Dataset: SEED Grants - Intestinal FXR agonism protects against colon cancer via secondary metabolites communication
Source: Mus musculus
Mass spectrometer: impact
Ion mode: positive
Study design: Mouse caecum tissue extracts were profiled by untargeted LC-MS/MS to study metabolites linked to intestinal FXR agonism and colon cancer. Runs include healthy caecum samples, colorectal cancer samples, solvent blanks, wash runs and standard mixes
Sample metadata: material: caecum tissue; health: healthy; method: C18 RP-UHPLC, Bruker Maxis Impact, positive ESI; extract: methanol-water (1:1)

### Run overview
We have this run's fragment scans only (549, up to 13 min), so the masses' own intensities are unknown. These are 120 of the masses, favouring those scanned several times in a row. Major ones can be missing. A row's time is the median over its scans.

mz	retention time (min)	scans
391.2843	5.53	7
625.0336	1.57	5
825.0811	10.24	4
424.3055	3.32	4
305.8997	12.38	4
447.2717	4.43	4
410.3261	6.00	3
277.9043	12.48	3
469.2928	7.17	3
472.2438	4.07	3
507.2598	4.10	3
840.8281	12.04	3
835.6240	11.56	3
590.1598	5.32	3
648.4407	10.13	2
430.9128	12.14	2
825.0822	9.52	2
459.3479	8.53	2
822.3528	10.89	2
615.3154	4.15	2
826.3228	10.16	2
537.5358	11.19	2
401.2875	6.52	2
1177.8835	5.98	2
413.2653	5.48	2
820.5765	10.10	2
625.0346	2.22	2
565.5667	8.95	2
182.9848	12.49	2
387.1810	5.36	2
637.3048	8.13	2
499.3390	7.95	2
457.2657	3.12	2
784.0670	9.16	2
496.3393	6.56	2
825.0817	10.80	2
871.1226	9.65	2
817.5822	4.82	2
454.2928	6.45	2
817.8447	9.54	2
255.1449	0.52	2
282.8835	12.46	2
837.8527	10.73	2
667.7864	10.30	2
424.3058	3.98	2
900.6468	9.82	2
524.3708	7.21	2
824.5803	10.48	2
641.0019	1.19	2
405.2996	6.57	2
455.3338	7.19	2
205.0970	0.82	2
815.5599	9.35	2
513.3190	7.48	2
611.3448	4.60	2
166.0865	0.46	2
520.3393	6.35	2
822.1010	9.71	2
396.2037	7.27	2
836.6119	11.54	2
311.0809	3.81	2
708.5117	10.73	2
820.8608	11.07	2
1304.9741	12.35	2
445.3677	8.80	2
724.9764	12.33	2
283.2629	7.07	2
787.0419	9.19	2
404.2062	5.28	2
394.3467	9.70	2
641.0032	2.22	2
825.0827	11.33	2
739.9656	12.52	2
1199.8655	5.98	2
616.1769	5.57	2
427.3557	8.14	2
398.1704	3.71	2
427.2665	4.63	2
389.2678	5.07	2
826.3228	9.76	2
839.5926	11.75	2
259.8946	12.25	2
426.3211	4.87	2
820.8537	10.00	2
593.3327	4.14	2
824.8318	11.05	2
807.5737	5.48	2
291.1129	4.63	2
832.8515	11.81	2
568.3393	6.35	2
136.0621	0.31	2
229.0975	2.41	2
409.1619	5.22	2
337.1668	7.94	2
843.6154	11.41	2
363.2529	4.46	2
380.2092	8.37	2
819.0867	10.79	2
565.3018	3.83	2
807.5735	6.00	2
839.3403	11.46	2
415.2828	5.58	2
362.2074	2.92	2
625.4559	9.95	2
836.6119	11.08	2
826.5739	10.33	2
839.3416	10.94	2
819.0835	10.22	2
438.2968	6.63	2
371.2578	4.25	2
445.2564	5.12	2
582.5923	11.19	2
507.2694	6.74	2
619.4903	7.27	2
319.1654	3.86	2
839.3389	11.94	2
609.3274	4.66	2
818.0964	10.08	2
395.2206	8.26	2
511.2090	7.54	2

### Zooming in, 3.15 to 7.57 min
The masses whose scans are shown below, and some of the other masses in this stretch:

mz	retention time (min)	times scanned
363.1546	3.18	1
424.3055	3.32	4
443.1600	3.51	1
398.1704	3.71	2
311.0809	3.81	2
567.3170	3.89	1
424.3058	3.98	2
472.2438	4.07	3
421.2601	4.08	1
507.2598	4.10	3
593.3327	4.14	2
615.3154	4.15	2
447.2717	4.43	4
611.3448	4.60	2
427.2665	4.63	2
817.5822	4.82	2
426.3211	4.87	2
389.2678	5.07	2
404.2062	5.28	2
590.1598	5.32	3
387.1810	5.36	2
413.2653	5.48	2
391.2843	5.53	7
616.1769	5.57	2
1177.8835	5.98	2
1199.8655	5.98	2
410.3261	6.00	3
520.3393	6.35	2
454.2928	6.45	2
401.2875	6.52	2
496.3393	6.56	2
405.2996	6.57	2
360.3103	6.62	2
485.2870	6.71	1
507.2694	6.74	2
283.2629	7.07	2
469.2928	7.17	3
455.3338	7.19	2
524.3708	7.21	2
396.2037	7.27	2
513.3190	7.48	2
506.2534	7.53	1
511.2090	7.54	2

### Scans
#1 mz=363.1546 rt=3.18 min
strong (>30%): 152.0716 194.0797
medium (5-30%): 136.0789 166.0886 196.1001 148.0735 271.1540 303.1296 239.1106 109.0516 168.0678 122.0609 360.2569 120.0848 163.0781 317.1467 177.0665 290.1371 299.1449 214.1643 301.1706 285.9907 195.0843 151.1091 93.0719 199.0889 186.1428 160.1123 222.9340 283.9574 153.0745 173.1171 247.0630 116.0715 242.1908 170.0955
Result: Ion formula probably C18H23N2O6+.
Annotated peaks:
  116.0715: C5H10NO2+
  122.0609: C7H8NO+
  152.0716: C8H10NO2+
  160.1123: C11H14N+
  173.1171: C9H17O3+
  177.0665: C9H9N2O2+

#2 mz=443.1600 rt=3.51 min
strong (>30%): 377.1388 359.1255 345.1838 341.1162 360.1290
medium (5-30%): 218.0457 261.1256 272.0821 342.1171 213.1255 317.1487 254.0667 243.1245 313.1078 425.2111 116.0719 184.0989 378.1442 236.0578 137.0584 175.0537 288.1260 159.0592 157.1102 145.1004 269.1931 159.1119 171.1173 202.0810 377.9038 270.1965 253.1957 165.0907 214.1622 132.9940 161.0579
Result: Mass differences fit H3PO4 to 345.1838. Small ions: 171.1173 C13H15+.

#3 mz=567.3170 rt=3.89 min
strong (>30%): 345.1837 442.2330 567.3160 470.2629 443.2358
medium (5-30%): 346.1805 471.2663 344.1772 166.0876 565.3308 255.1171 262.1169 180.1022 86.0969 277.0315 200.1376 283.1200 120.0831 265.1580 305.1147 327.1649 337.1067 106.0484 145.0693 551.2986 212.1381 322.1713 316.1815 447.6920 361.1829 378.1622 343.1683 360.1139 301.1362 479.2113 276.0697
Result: Small ions: 86.0969 C5H12N+.

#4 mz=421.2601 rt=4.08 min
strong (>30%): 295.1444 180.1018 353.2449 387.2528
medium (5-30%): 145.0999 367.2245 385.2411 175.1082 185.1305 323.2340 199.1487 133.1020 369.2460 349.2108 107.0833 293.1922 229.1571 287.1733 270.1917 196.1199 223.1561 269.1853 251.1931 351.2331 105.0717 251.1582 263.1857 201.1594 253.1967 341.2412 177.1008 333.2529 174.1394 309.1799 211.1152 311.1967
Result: Mass differences fit 2 H2O to 385.2411. Small ions: 133.1020 C10H13+.

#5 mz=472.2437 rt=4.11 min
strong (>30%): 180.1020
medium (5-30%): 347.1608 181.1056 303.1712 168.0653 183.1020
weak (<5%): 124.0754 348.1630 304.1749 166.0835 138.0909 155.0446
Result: Formula candidates: C25H34N3O6+ 0.46.

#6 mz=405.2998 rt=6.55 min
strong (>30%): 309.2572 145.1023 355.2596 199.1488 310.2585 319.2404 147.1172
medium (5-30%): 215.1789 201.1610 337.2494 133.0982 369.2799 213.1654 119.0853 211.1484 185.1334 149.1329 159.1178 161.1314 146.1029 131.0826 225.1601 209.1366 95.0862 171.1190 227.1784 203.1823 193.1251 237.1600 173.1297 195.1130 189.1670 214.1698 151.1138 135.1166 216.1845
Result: [M+H]+ of C25H40O4; best candidate, uncertain: methyl (3alpha)-3-hydroxy-12-oxocholan-24-oate, COC(=O)CCC(C)C1CCC2C3CCC4CC(O)CCC4(C)C3CC(=O)C12C.
Annotated peaks:
  95.0862: C7H11+
  119.0853: C9H11+
  135.1166: C10H15+
  145.1023: C11H13+
  147.1172: C11H15+
  149.1329: C11H17+
  159.1178: C12H15+
  185.1334: C14H17+
  199.1488: C15H19+
  211.1484: C16H19+
  215.1789: C16H23+
  309.2572: C23H33+
  369.2799: C25H37O2+ (loss of 2 H2O)
Candidates for C25H40O4 [M+H]+, with the chance of each:
  methyl (3alpha)-3-hydroxy-12-oxocholan-24-oate, COC(=O)CCC(C)C1CCC2C3CCC4CC(O)CCC4(C)C3CC(=O)C12C (50%)
  COC1CCC2(C)C(CCC3C2CC(=O)C2(C)C(C(C)CCC(=O)O)CCC32)C1 (9%)
  COC(=O)CCC(C)C1CCC2C3CCC4CCCCC4(C)C3C(O)C(=O)C12C (8%)
  COC(=O)CCC(C)C1CCC2C3C(=O)CC4CC(O)CCC4(C)C3CCC12C (4%)
  other (29%)

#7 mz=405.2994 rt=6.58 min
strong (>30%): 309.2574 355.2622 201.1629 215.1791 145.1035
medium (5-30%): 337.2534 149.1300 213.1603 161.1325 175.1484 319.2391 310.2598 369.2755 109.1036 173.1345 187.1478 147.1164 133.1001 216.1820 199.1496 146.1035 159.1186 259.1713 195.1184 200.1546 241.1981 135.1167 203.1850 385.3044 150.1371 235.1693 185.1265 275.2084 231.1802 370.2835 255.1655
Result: Ion C25H41O4+, likely [M+H]+ of C25H40O4; structure open.

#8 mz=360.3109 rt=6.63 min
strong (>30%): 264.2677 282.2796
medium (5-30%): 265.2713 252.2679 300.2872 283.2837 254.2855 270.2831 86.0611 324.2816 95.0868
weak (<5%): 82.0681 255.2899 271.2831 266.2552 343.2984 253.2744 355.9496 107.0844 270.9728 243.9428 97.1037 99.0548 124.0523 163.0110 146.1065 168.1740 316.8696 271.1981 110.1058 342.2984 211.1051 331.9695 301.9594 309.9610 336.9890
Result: Composition C20H42NO4+; not identified further. A better scan would help confirm this.

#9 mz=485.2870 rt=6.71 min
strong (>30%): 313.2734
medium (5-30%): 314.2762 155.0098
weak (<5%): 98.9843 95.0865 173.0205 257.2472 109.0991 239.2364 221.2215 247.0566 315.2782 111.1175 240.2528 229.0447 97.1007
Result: [M+H]+ of LPG 16:0, C22H45O9P; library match, given at the level the spectrum supports.
Annotated peaks:
  155.0098: C3H8O5P+
  173.0205: C3H10O6P+
  257.2472: C16H33O2+
  313.2734: C19H37O3+

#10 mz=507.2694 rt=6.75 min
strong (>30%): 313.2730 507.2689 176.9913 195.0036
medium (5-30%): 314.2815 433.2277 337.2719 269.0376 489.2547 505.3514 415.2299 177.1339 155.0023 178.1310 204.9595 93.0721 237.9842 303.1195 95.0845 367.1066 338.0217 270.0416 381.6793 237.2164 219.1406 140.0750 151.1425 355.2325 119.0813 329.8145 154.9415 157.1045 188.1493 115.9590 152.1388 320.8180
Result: Comes out with scan 9, and together they fit one molecule, C22H45O9P, as [M+H]+ there and [M+Na]+ here. So this ion is probably C22H45NaO9P+.

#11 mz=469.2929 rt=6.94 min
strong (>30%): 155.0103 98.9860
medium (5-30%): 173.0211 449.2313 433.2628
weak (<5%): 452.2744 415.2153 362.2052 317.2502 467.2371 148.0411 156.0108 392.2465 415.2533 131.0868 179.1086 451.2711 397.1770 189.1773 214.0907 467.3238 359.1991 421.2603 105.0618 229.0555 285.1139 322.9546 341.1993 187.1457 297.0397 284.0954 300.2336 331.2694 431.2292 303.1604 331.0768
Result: Ion formula probably C22H46O8P+. A better scan would help confirm this.
Annotated peaks:
  155.0103: C3H8O5P+
  173.0211: C3H10O6P+

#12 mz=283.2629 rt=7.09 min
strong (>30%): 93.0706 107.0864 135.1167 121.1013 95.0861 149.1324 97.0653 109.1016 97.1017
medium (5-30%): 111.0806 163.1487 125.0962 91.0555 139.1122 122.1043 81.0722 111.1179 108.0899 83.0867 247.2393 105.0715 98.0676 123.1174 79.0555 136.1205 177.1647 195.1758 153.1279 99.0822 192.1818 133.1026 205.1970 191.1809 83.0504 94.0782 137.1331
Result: Ion C18H35O2+, likely [M+H]+ of C18H34O2; structure open.
Annotated peaks:
  93.0706: C7H9+
  95.0861: C7H11+
  97.0653: C6H9O+
  97.1017: C7H13+
  107.0864: C8H11+
  109.1016: C8H13+
  111.0806: C7H11O+
  111.1179: C8H15+
  121.1013: C9H13+
  123.1174: C9H15+
  125.0962: C8H13O+
  135.1167: C10H15+
  137.1331: C10H17+
  139.1122: C9H15O+
  149.1324: C11H17+
  153.1279: C10H17O+

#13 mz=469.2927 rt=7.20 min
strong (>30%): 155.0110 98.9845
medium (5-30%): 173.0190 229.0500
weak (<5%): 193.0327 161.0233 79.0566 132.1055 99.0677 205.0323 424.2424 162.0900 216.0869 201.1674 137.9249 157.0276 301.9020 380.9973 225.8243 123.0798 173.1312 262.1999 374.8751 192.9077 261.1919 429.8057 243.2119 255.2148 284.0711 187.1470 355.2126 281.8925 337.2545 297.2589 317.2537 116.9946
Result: Ion formula probably C22H46O8P+. A better scan would help confirm this.
Annotated peaks:
  98.9845: H4O4P+
  155.0110: C3H8O5P+

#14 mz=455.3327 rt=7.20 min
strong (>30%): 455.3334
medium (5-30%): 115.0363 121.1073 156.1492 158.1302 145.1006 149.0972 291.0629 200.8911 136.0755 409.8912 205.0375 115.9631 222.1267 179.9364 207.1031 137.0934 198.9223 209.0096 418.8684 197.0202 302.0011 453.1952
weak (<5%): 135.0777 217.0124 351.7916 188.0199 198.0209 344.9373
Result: Ion formula probably C24H48NaO6+. A better scan would help confirm this.

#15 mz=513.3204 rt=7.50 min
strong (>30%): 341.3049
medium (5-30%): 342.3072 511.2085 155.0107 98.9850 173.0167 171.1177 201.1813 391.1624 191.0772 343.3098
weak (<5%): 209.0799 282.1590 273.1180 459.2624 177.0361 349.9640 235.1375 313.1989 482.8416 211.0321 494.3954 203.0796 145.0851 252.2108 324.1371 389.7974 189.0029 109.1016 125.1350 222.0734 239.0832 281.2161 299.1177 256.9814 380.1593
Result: A weak lead: LPG 18:0, C24H49O9P, [M+H]+. A better scan would help confirm this.
Annotated peaks:
  98.9850: H4O4P+
  155.0107: C3H8O5P+
  171.1177: C13H15+
  341.3049: C21H41O3+

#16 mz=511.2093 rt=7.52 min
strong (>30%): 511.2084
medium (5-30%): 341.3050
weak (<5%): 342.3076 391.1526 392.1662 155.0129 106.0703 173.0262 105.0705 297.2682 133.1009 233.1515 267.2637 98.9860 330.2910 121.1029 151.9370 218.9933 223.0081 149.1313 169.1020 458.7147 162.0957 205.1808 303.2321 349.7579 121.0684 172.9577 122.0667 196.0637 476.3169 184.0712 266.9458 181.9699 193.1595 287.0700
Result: Ion formula probably C30H32NaO6+. This ion alone may not settle the call.

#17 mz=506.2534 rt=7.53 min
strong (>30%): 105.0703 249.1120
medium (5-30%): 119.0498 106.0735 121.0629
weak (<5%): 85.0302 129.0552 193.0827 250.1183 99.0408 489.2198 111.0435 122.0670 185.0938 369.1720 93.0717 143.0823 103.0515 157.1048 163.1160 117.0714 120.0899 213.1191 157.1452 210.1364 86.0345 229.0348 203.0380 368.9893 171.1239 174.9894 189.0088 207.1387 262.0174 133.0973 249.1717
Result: [M+NH4]+ of C30H32O6; a weak lead is Cc1ccc(C2OCC(C3OC(c4ccc(C)cc4)OC4COC(c5ccc(C)cc5)OC43)O2)cc1 or something close to it.
Annotated peaks:
  105.0703: C8H9+
  119.0498: C8H7O+
  129.0552: C6H9O3+
  249.1120: C14H17O4+
Candidates for C30H32O6 [M+NH4]+, with the chance of each:
  Cc1ccc(C2OCC(C3OC(c4ccc(C)cc4)OC4COC(c5ccc(C)cc5)OC43)O2)cc1 (19%)
  other (81%)

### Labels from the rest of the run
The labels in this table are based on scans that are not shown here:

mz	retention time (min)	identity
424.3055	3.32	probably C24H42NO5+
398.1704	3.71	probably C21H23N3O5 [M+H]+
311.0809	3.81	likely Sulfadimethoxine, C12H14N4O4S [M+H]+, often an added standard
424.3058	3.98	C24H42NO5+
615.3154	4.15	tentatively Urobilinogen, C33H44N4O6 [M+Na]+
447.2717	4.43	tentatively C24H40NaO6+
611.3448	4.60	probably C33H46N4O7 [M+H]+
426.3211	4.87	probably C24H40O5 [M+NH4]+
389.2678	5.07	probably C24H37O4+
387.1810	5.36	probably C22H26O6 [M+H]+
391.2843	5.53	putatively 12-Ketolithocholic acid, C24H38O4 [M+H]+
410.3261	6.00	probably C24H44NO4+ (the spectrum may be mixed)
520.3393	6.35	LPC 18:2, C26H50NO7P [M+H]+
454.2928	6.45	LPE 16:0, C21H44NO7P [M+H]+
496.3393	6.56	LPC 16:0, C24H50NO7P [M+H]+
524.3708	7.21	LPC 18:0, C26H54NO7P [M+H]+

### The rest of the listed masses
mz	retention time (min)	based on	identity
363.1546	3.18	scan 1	tentatively C18H23N2O6+
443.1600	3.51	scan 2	unknown
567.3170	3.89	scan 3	unknown
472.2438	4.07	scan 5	unknown
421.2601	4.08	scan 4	unknown
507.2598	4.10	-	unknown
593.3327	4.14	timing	probably [M+H]+ of the molecule that gives 615.3154 (tentatively Urobilinogen)
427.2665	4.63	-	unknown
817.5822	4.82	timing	probably [2M+H]+ of the molecule that gives 426.3211 (C24H40O5)
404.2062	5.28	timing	probably [M+NH4]+ of the molecule that gives 387.1810 (C22H26O6)
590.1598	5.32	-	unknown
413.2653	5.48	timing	probably [M+Na]+ of the molecule that gives 391.2843 (putatively 12-Ketolithocholic acid)
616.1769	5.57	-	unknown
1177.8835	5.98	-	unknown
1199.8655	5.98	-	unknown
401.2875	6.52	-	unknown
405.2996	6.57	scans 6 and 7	tentatively methyl (3alpha)-3-hydroxy-12-oxocholan-24-oate, C25H40O4 [M+H]+
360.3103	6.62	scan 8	probably C20H42NO4+
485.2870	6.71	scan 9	putatively LPG 16:0, C22H45O9P [M+H]+
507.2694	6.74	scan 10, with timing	probably [M+Na]+ of the molecule that gives 485.2870 (putatively LPG 16:0)
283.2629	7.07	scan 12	probably C18H34O2 [M+H]+
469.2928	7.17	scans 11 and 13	tentatively C22H46O8P+
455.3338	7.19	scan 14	tentatively C24H48NaO6+
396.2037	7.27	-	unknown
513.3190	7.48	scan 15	tentatively LPG 18:0, C24H49O9P [M+H]+
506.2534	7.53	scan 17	tentatively Cc1ccc(C2OCC(C3OC(c4ccc(C)cc4)OC4COC(c5ccc(C)cc5)OC43)O2)cc1 or an isomer, C30H32O6 [M+NH4]+, usually a lab contaminant
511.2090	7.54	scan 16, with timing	probably [M+Na]+ of the molecule that gives 506.2534 (C30H32O6), usually a lab contaminant

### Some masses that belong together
- At 4.15 min, 2 masses probably come from one molecule, tentatively Urobilinogen (C33H44N4O6): 615.3154 [M+Na]+ and 593.3327 [M+H]+.
- At 4.87 min, 2 masses probably come from one molecule, C24H40O5: 426.3211 [M+NH4]+ and 817.5822 [2M+H]+.
- At 5.36 min, 2 masses probably come from one molecule, C22H26O6: 387.1810 [M+H]+ and 404.2062 [M+NH4]+.
- At 5.53 min, 2 masses probably come from one molecule, putatively 12-Ketolithocholic acid (C24H38O4): 391.2843 [M+H]+ and 413.2653 [M+Na]+.
- At 6.71 min, 2 masses probably come from one molecule, putatively LPG 16:0 (C22H45O9P): 485.2870 [M+H]+ and 507.2694 [M+Na]+.
- At 7.53 min, 2 masses probably come from one molecule, tentatively Cc1ccc(C2OCC(C3OC(c4ccc(C)cc4)OC4COC(c5ccc(C)cc5)OC43)O2)cc1 or an isomer (C30H32O6), usually a lab contaminant: 506.2534 [M+NH4]+ and 511.2090 [M+Na]+.